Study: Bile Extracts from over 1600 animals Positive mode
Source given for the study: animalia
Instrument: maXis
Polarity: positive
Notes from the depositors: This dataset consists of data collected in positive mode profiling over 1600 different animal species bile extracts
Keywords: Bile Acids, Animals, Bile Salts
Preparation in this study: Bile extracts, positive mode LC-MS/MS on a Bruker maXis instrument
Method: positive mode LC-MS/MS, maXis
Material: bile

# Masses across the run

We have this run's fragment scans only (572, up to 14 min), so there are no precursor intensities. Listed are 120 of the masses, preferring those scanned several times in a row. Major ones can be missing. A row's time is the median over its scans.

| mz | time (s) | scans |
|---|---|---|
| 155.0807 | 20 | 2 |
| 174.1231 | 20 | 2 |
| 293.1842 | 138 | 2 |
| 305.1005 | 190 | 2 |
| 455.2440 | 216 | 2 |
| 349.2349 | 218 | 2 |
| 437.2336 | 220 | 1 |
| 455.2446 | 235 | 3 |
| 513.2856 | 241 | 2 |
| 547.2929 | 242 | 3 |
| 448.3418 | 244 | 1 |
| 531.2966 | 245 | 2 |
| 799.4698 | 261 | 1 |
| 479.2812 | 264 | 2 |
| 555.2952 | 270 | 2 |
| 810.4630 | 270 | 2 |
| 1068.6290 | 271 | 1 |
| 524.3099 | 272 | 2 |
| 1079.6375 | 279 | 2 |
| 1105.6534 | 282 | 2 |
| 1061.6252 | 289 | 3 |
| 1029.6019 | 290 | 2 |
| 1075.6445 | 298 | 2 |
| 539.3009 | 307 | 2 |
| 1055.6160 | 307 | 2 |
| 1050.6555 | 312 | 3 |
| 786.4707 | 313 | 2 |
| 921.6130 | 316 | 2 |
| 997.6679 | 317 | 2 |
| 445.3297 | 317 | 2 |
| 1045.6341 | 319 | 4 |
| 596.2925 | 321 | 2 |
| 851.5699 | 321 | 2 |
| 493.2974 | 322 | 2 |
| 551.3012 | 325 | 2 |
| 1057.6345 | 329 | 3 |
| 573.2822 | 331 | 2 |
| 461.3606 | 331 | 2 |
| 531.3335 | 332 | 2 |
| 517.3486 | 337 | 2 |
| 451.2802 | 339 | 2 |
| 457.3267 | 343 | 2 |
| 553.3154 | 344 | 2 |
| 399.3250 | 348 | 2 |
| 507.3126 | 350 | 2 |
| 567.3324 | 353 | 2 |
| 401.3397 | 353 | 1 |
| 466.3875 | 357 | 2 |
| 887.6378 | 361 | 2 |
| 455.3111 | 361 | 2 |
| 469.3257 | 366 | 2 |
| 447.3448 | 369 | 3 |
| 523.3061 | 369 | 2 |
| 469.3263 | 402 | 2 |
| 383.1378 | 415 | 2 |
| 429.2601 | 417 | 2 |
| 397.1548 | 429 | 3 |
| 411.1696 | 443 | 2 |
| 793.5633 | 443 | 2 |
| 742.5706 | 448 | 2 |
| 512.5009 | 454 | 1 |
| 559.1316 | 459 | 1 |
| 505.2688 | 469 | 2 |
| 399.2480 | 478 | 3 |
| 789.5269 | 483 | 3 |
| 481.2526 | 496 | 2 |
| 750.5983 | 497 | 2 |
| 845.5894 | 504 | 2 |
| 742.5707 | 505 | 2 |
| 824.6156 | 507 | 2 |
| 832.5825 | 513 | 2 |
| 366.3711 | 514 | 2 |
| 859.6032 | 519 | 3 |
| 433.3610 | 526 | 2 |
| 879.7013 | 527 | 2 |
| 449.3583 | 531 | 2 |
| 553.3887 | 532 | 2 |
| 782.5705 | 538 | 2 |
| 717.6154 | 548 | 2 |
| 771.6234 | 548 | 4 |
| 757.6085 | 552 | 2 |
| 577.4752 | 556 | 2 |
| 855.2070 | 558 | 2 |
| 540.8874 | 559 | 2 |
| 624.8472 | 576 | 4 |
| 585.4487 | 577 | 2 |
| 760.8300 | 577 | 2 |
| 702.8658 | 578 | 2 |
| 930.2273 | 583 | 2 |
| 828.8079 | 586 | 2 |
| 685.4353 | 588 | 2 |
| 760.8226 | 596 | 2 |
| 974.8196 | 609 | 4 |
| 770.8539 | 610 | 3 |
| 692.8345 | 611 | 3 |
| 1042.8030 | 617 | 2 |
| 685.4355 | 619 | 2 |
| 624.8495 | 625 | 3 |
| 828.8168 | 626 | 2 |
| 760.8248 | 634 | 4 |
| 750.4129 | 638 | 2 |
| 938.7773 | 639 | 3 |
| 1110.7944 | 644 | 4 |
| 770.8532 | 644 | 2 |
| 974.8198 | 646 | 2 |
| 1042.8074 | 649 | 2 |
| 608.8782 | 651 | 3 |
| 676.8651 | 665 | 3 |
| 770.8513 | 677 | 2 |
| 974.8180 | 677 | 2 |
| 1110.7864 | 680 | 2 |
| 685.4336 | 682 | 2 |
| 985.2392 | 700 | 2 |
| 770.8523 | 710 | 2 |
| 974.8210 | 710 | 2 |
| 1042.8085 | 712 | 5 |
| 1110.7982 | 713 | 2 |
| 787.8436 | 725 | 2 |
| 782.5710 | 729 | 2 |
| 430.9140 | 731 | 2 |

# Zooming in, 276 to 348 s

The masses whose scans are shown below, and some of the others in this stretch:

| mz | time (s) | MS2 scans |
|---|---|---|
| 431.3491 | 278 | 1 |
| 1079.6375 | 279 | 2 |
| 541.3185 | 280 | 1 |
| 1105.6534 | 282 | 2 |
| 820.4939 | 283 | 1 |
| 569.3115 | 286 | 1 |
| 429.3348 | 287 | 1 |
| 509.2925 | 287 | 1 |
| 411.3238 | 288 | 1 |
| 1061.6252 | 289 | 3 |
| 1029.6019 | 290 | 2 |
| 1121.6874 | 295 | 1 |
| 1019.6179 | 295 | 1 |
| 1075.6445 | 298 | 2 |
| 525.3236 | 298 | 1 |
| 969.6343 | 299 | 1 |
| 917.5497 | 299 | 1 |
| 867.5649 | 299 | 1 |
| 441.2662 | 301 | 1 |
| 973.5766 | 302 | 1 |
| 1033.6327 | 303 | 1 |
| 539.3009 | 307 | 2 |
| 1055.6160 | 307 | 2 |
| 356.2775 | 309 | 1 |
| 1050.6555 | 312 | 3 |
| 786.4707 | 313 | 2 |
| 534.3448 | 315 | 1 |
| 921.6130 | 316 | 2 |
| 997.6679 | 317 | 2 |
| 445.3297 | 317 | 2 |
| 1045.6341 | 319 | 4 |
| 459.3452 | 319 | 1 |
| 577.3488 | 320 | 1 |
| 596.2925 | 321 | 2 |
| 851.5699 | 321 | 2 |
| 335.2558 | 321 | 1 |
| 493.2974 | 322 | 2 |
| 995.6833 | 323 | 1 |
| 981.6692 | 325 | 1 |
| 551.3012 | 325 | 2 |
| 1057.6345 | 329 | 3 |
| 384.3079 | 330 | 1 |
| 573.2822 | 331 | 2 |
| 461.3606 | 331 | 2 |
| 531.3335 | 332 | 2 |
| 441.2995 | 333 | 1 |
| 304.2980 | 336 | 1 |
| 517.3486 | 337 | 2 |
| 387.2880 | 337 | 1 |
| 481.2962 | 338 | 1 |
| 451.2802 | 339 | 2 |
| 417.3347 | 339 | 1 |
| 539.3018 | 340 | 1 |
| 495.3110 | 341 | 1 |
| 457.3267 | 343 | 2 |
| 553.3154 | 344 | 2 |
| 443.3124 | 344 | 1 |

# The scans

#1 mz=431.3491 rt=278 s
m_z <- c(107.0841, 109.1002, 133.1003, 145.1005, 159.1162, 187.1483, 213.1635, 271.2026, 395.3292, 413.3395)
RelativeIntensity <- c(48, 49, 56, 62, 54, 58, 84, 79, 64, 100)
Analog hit: a known compound | CC(CO)C(O)CCC(C)C1CCC2C3C(O)CC4CC(O)CCC4(C)C3CC(O)C12C | [M+H-2H2O]+ | delta +14.0157 | +CH2. Ion formula C28H47O3+. Treat the relationship as a lead only.
Assigned peaks:
  107.0841: C8H11+
  109.1002: C8H13+
  133.1003: C10H13+
  145.1005: C11H13+
  159.1162: C12H15+
  187.1483: C14H19+
  213.1635: C16H21+
  271.2026: C19H27O+ (C9H20O2 lost)
  395.3292: C28H43O+ (2 H2O lost)
  413.3395: C28H45O2+ (H2O lost)

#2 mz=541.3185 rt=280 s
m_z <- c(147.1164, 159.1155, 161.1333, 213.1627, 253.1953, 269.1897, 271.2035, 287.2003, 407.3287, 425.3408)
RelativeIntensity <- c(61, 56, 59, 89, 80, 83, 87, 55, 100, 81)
Tentative composition C29H49O7S+. This ion alone may not settle the call.
Assigned peaks:
  147.1164: C11H15+
  159.1155: C12H15+
  161.1333: C12H17+
  213.1627: C16H21+
  253.1953: C19H25+
  269.1897: C19H25O+
  271.2035: C19H27O+
  287.2003: C19H27O2+
  425.3408: C26H49O2S+ (C3O5 lost)

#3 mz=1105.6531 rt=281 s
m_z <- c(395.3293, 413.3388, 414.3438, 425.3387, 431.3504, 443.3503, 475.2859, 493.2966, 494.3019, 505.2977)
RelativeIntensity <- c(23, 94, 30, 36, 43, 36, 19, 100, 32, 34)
Tentative composition C60H97O18+. Class: Steroids and steroid derivatives. This ion alone may not settle the call.
Assigned peaks:
  395.3293: C28H43O+
  413.3388: C28H45O2+
  425.3387: C29H45O2+
  431.3504: C28H47O3+
  443.3503: C29H47O3+

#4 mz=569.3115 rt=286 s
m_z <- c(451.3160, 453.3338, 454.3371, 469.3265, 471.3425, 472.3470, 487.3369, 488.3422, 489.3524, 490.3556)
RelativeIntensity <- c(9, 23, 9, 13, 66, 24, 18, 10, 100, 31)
Tentative composition C28H50NaO8S+. A better scan would help confirm this.
Assigned peaks:
  453.3338: C25H50NaO3S+ (C3O5 lost)
  471.3425: C28H48NaO4+ (H2O4S lost)
  487.3369: C28H48NaO5+ (H2O3S lost)
  489.3524: C28H50NaO5+ (SO3 lost)

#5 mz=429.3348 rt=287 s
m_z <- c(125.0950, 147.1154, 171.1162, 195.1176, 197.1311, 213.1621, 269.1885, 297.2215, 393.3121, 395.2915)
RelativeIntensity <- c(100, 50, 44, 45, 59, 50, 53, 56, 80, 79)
Tentative composition C28H45O3+.
Assigned peaks:
  125.0950: C8H13O+
  147.1154: C11H15+
  171.1162: C13H15+
  195.1176: C15H15+
  197.1311: C15H17+
  213.1621: C16H21+
  269.1885: C19H25O+ (C9H20O2 lost)
  297.2215: C21H29O+ (C7H16O2 lost)
  393.3121: C28H41O+ (2 H2O lost)
  395.2915: C27H39O2+

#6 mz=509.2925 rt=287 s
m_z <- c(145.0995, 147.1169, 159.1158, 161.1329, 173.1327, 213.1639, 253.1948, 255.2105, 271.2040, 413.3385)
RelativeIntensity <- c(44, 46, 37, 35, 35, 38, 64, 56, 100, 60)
Composition C28H45O6S+; not identified further. Class: Steroids and steroid derivatives.
Assigned peaks:
  145.0995: C11H13+
  147.1169: C11H15+
  159.1158: C12H15+
  161.1329: C12H17+
  173.1327: C13H17+
  213.1639: C16H21+
  253.1948: C19H25+
  255.2105: C19H27+
  271.2040: C19H27O+
  413.3385: C28H45O2+ (O4S lost)

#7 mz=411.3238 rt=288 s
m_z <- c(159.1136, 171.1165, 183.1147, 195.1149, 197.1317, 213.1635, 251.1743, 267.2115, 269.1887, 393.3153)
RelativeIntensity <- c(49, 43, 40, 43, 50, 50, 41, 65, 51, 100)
Tentative composition C28H43O2+. Class: Steroids and steroid derivatives.
Assigned peaks:
  171.1165: C13H15+
  195.1149: C15H15+
  197.1317: C15H17+
  213.1635: C16H21+ (C12H22O2 lost)
  267.2115: C20H27+ (C8H16O2 lost)
  269.1887: C19H25O+ (C9H18O lost)
  393.3153: C28H41O+ (H2O lost)

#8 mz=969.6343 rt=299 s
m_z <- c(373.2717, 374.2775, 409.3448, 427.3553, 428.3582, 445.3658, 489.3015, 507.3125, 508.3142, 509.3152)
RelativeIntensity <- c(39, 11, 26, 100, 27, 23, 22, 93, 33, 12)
Tentative composition C60H89O10+. This ion alone may not settle the call.
Assigned peaks:
  373.2717: C24H37O3+
  409.3448: C29H45O+
  427.3553: C29H47O2+
  445.3658: C29H49O3+

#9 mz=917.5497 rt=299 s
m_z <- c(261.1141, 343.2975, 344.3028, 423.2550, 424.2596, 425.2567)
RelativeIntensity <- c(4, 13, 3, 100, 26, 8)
Tentative composition C46H74N10NaO8+. This ion alone may not settle the call.

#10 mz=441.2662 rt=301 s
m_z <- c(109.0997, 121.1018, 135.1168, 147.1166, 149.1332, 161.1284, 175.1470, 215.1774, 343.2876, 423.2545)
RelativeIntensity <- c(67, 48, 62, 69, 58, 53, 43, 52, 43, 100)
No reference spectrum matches. Formula: undetermined. Losses from the precursor: H2O to 423.2545, H3PO4 to 343.2876. By mass alone: 149.1332 C11H17+, 147.1166 C11H15+, 135.1168 C10H15+, 121.1018 C9H13+.

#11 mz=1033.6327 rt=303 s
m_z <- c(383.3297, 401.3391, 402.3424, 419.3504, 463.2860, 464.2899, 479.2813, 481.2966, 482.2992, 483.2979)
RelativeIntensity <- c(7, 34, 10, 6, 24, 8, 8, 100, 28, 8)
Tentative composition C54H97O14S2+.
Assigned peaks:
  383.3297: C27H43O+
  401.3391: C27H45O2+
  419.3504: C27H47O3+

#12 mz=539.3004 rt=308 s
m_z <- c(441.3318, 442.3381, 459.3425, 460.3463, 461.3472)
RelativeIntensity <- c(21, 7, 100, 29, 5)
Likely formula C27H48O7S ([M+Na]+, ion C27H48NaO7S+). Class: Steroids and steroid derivatives.
Assigned peaks:
  441.3318: C27H46NaO3+ (H2O4S lost)
  459.3425: C27H48NaO4+ (SO3 lost)

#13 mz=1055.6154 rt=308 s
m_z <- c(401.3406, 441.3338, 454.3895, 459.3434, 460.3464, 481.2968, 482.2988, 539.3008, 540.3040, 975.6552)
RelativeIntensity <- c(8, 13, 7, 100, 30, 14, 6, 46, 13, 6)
Comes out with scan 12, and together they fit one molecule, C27H48O7S, as [M+Na]+ there and [2M+Na]+ here. That would make the ion C54H96NaO14S2+.
Assigned peaks:
  975.6552: C54H96NaO11S+ (SO3 lost)

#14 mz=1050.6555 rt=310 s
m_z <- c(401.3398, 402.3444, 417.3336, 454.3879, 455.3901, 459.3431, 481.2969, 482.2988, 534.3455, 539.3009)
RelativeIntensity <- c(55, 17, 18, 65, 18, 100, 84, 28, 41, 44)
Elutes with scan 12, and together they fit one molecule, C27H48O7S, as [M+Na]+ there and [2M+NH4]+ here. That would make the ion C54H100NO14S2+.
Assigned peaks:
  401.3398: C27H45O2+
  417.3336: C27H45O3+
  454.3879: C27H52NO4+
  459.3431: C29H47O4+

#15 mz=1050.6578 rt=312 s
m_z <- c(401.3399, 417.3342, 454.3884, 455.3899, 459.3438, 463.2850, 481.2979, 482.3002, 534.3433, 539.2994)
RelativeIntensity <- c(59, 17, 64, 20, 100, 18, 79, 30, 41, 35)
Comes out with scan 12, and the two masses fit one molecule, C27H48O7S, as [M+Na]+ there and [2M+NH4]+ here. The ion is then C54H100NO14S2+.
Assigned peaks:
  401.3399: C27H45O2+
  417.3342: C27H45O3+
  454.3884: C27H52NO4+
  459.3438: C29H47O4+

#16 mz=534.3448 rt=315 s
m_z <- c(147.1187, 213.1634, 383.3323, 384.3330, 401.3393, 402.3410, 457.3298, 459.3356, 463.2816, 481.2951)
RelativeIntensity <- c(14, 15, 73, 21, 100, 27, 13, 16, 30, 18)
Likely formula C27H48O7S ([M+NH4]+, ion C27H52NO7S+).

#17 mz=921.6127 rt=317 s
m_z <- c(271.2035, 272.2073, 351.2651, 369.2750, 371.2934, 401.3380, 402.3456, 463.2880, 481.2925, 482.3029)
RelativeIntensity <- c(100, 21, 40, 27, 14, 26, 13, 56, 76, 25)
Composition C52H86N2NaO10+; not identified further. A better scan would help confirm this.

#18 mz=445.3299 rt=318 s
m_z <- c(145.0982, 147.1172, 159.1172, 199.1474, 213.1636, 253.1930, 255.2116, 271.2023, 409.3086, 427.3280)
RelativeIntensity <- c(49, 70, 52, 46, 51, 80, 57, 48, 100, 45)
Composition C28H45O4+; not identified further. Class: Steroids and steroid derivatives.
Assigned peaks:
  147.1172: C11H15+
  159.1172: C12H15+
  199.1474: C15H19+
  213.1636: C16H21+
  253.1930: C19H25+ (C9H20O4 lost)
  255.2116: C19H27+ (C9H18O4 lost)
  409.3086: C28H41O2+ (2 H2O lost)

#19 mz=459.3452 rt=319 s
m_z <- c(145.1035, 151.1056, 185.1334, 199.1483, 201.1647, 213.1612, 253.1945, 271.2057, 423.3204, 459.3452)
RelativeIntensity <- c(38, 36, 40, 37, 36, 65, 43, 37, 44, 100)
Tentative composition C29H47O4+.
Assigned peaks:
  185.1334: C14H17+
  199.1483: C15H19+
  201.1647: C15H21+
  253.1945: C19H25+
  271.2057: C19H27O+ (C10H20O3 lost)
  459.3452: C29H47O4+ (precursor)

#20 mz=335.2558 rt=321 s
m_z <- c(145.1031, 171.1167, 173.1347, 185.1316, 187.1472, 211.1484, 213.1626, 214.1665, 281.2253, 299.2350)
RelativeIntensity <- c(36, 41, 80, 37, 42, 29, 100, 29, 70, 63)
Tentative composition C21H35O3+. Much of the strong signal is not assigned to this ion.

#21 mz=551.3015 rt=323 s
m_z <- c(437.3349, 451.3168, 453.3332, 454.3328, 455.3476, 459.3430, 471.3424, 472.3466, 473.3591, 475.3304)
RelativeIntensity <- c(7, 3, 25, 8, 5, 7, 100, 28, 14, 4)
Likely formula C28H48O7S ([M+Na]+, ion C28H48NaO7S+).
Assigned peaks:
  453.3332: C28H46NaO3+ (H2O4S lost)
  455.3476: C28H48NaO3+ (O4S lost)
  459.3430: C27H48NaO4+ (CO3S lost)
  471.3424: C28H48NaO4+ (SO3 lost)

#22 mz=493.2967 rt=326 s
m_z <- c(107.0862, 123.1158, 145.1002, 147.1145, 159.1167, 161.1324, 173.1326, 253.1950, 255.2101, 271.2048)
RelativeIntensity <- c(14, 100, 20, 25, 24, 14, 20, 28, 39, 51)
Tentative composition C28H45O5S+.
Assigned peaks:
  107.0862: C8H11+
  123.1158: C9H15+
  145.1002: C11H13+
  159.1167: C12H15+
  161.1324: C12H17+
  173.1326: C13H17+
  253.1950: C19H25+
  255.2101: C19H27+
  271.2048: C19H27O+

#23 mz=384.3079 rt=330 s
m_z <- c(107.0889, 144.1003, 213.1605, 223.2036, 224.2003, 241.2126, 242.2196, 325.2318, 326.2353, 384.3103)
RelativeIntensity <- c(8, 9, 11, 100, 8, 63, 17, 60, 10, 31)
Tentative composition C22H42NO4+. Much of the strong signal is not assigned to this ion.

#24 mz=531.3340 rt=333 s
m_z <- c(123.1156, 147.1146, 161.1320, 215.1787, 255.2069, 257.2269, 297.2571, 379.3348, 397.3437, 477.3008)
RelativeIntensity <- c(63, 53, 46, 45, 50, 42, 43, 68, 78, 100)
Likely formula C28H50O7S ([M+H]+, ion C28H51O7S+).
Assigned peaks:
  123.1156: C9H15+
  161.1320: C12H17+
  215.1787: C16H23+
  477.3008: C28H45O4S+ (3 H2O lost)

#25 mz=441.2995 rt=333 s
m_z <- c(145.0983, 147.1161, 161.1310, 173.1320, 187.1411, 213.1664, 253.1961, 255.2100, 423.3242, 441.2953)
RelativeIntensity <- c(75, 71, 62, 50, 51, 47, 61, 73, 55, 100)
Tentative composition C28H41O4+.
Assigned peaks:
  147.1161: C11H15+
  161.1310: C12H17+
  173.1320: C13H17+
  253.1961: C19H25+ (C9H16O4 lost)
  255.2100: C19H27+ (C9H14O4 lost)
  441.2953: C28H41O4+ (precursor)

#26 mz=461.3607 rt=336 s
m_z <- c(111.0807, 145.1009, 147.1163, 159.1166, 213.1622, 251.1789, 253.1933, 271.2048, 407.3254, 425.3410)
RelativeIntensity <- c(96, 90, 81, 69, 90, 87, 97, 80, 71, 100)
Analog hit: 5beta-Bufol | CC(CCCC(C)(O)CO)C1CCC2C3C(O)CC4CC(O)CCC4(C)C3CC(O)C12C | [M+H-2H2O]+ | delta +44.0262 | +C2H4O. Ion formula C29H49O4+. The scaffold is a hypothesis.
Assigned peaks:
  145.1009: C11H13+
  147.1163: C11H15+
  159.1166: C12H15+
  213.1622: C16H21+
  253.1933: C19H25+
  271.2048: C19H27O+ (C10H22O3 lost)
  425.3410: C29H45O2+ (2 H2O lost)

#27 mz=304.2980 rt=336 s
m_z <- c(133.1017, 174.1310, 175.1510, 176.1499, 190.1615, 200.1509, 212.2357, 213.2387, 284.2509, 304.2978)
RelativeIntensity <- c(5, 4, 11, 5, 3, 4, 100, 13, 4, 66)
Tentative composition C21H38N+.
Assigned peaks:
  133.1017: C10H13+ (C11H25N lost)
  212.2357: C14H30N+ (C7H8 lost)
  304.2978: C21H38N+ (precursor)

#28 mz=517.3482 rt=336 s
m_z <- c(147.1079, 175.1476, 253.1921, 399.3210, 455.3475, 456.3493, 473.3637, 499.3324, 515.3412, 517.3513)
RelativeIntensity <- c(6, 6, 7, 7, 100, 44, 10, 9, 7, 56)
Tentative composition C29H50NaO6+.
Assigned peaks:
  175.1476: C13H19+
  399.3210: C25H44NaO2+ (C4H6O4 lost)
  455.3475: C28H48NaO3+ (CH2O3 lost)
  473.3637: C28H50NaO4+ (CO2 lost)
  517.3513: C29H50NaO6+ (precursor)

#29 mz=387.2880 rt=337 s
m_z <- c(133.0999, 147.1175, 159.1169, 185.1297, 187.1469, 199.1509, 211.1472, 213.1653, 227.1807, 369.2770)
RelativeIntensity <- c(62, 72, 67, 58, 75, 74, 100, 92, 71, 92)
Composition C25H39O3+; not identified further. Class: Steroids and steroid derivatives. A better scan would help confirm this.
Assigned peaks:
  133.0999: C10H13+
  147.1175: C11H15+
  159.1169: C12H15+
  187.1469: C14H19+
  211.1472: C16H19+ (C9H20O3 lost)
  213.1653: C16H21+ (C9H18O3 lost)
  227.1807: C17H23+ (C8H16O3 lost)
  369.2770: C25H37O2+ (H2O lost)

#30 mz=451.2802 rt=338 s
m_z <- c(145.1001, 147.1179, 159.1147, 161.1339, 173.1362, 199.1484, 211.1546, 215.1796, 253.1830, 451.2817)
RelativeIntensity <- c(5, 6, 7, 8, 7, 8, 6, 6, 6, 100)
Composition C27H40NaO4+; not identified further. This ion alone may not settle the call.

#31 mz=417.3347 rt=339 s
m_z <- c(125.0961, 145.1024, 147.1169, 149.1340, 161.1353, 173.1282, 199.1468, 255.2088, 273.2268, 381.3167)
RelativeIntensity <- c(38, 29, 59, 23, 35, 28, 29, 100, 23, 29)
Composition C27H45O3+; not identified further. Class: Steroids and steroid derivatives. A better scan would help confirm this.
Assigned peaks:
  125.0961: C8H13O+
  145.1024: C11H13+
  147.1169: C11H15+
  199.1468: C15H19+
  255.2088: C19H27+ (C8H18O3 lost)
  381.3167: C27H41O+ (2 H2O lost)

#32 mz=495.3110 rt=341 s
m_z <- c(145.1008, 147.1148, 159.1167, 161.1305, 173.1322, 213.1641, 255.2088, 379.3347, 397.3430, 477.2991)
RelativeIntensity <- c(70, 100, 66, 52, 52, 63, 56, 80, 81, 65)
Likely formula C28H50O7S ([M+H-2H2O]+, ion C28H47O5S+).
Candidates for C28H50O7S [M+H-2H2O]+, with the chance of each:
  CC(CCCCC(C)C1CCC2C3C(O)CC4CC(O)CCC4(C)C3CC(O)C12C)COS(=O)(=O)O (in silico) 6%
  CC(C)C(CCCC(C)C1CCC2C3C(O)CC4CC(O)CCC4(C)C3CC(O)C12C)OS(=O)(=O)O (in silico) 3%
  CC(CCC(C)C1CCC2C3C(O)CC4CC(O)CCC4(C)C3CC(O)C12C)C(C)COS(=O)(=O)O (in silico) 3%
  none of these 88%
Assigned peaks:
  145.1008: C11H13+
  159.1167: C12H15+
  173.1322: C13H17+
  213.1641: C16H21+
  255.2088: C19H27+
  397.3430: C28H45O+ (H2O4S lost)
  477.2991: C28H45O4S+ (H2O lost)

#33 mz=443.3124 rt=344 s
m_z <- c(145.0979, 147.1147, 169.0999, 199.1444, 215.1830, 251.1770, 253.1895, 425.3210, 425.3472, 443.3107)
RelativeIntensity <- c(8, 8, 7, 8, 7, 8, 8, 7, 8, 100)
Tentative composition C28H43O4+. A better scan would help confirm this.

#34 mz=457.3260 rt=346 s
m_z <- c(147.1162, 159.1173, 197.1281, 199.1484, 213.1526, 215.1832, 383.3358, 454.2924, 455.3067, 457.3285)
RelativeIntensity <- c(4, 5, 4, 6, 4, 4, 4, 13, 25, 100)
Tentative composition C29H45O4+. A better scan would help confirm this.

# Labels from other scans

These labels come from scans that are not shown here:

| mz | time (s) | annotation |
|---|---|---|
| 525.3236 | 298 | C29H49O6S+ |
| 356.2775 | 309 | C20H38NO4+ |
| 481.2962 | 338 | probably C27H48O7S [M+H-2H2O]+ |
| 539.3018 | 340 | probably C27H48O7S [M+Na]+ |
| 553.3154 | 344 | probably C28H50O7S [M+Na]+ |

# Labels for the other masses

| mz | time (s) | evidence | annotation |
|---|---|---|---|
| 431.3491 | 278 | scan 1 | C28H47O3+ |
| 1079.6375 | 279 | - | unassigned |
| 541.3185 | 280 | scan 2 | tentatively C29H49O7S+ |
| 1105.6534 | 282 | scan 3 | tentatively C60H97O18+ |
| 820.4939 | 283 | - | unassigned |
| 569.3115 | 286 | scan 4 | tentatively C28H50NaO8S+ |
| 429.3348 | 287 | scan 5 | tentatively C28H45O3+ |
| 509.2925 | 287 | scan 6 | C28H45O6S+ |
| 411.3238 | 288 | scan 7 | tentatively C28H43O2+ |
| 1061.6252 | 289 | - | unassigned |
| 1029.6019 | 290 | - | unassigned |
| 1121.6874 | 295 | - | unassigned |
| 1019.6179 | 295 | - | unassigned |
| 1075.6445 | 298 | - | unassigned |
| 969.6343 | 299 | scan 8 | tentatively C60H89O10+ |
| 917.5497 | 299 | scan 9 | tentatively C46H74N10NaO8+ |
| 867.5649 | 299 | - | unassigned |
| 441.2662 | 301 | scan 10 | unassigned |
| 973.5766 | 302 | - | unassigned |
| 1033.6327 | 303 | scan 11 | tentatively C54H97O14S2+ |
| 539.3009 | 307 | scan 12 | probably C27H48O7S [M+Na]+ |
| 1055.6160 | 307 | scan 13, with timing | probably [2M+Na]+ of the molecule that gives 539.3009 (C27H48O7S) |
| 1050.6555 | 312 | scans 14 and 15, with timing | probably [2M+NH4]+ of the molecule that gives 534.3448 (C27H48O7S) |
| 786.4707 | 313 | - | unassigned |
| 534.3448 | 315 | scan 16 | probably C27H48O7S [M+NH4]+ |
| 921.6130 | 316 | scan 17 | probably C52H86N2NaO10+ |
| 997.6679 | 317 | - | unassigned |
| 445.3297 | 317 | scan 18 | C28H45O4+ |
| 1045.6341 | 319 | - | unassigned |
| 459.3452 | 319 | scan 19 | tentatively C29H47O4+ |
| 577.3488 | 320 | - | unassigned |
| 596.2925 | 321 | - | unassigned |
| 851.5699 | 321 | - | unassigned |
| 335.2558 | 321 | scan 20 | tentatively C21H35O3+ (the spectrum may be mixed) |
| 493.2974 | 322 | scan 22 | tentatively C28H45O5S+ |
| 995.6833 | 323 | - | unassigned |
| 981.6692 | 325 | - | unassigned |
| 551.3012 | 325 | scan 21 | probably C28H48O7S [M+Na]+ |
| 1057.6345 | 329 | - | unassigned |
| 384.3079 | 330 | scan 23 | tentatively C22H42NO4+ (the spectrum may be mixed) |
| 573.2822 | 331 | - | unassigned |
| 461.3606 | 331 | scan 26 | C29H49O4+ |
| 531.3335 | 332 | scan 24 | probably C28H50O7S [M+H]+ |
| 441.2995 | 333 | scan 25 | tentatively C28H41O4+ |
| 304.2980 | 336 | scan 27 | tentatively C21H38N+ |
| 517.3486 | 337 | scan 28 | tentatively C29H50NaO6+ |
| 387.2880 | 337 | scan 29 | probably C25H39O3+ |
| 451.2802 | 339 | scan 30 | probably C27H40NaO4+ |
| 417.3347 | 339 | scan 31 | probably C27H45O3+ |
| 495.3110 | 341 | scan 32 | probably C28H50O7S [M+H-2H2O]+ |
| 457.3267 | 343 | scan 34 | tentatively C29H45O4+ |
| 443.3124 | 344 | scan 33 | tentatively C28H43O4+ |

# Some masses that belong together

- At 307 s, 2 masses probably come from one molecule, C27H48O7S: 539.3009 [M+Na]+ and 1055.6160 [2M+Na]+.
- At 315 s, 2 masses probably come from one molecule, C27H48O7S: 534.3448 [M+NH4]+ and 1050.6555 [2M+NH4]+.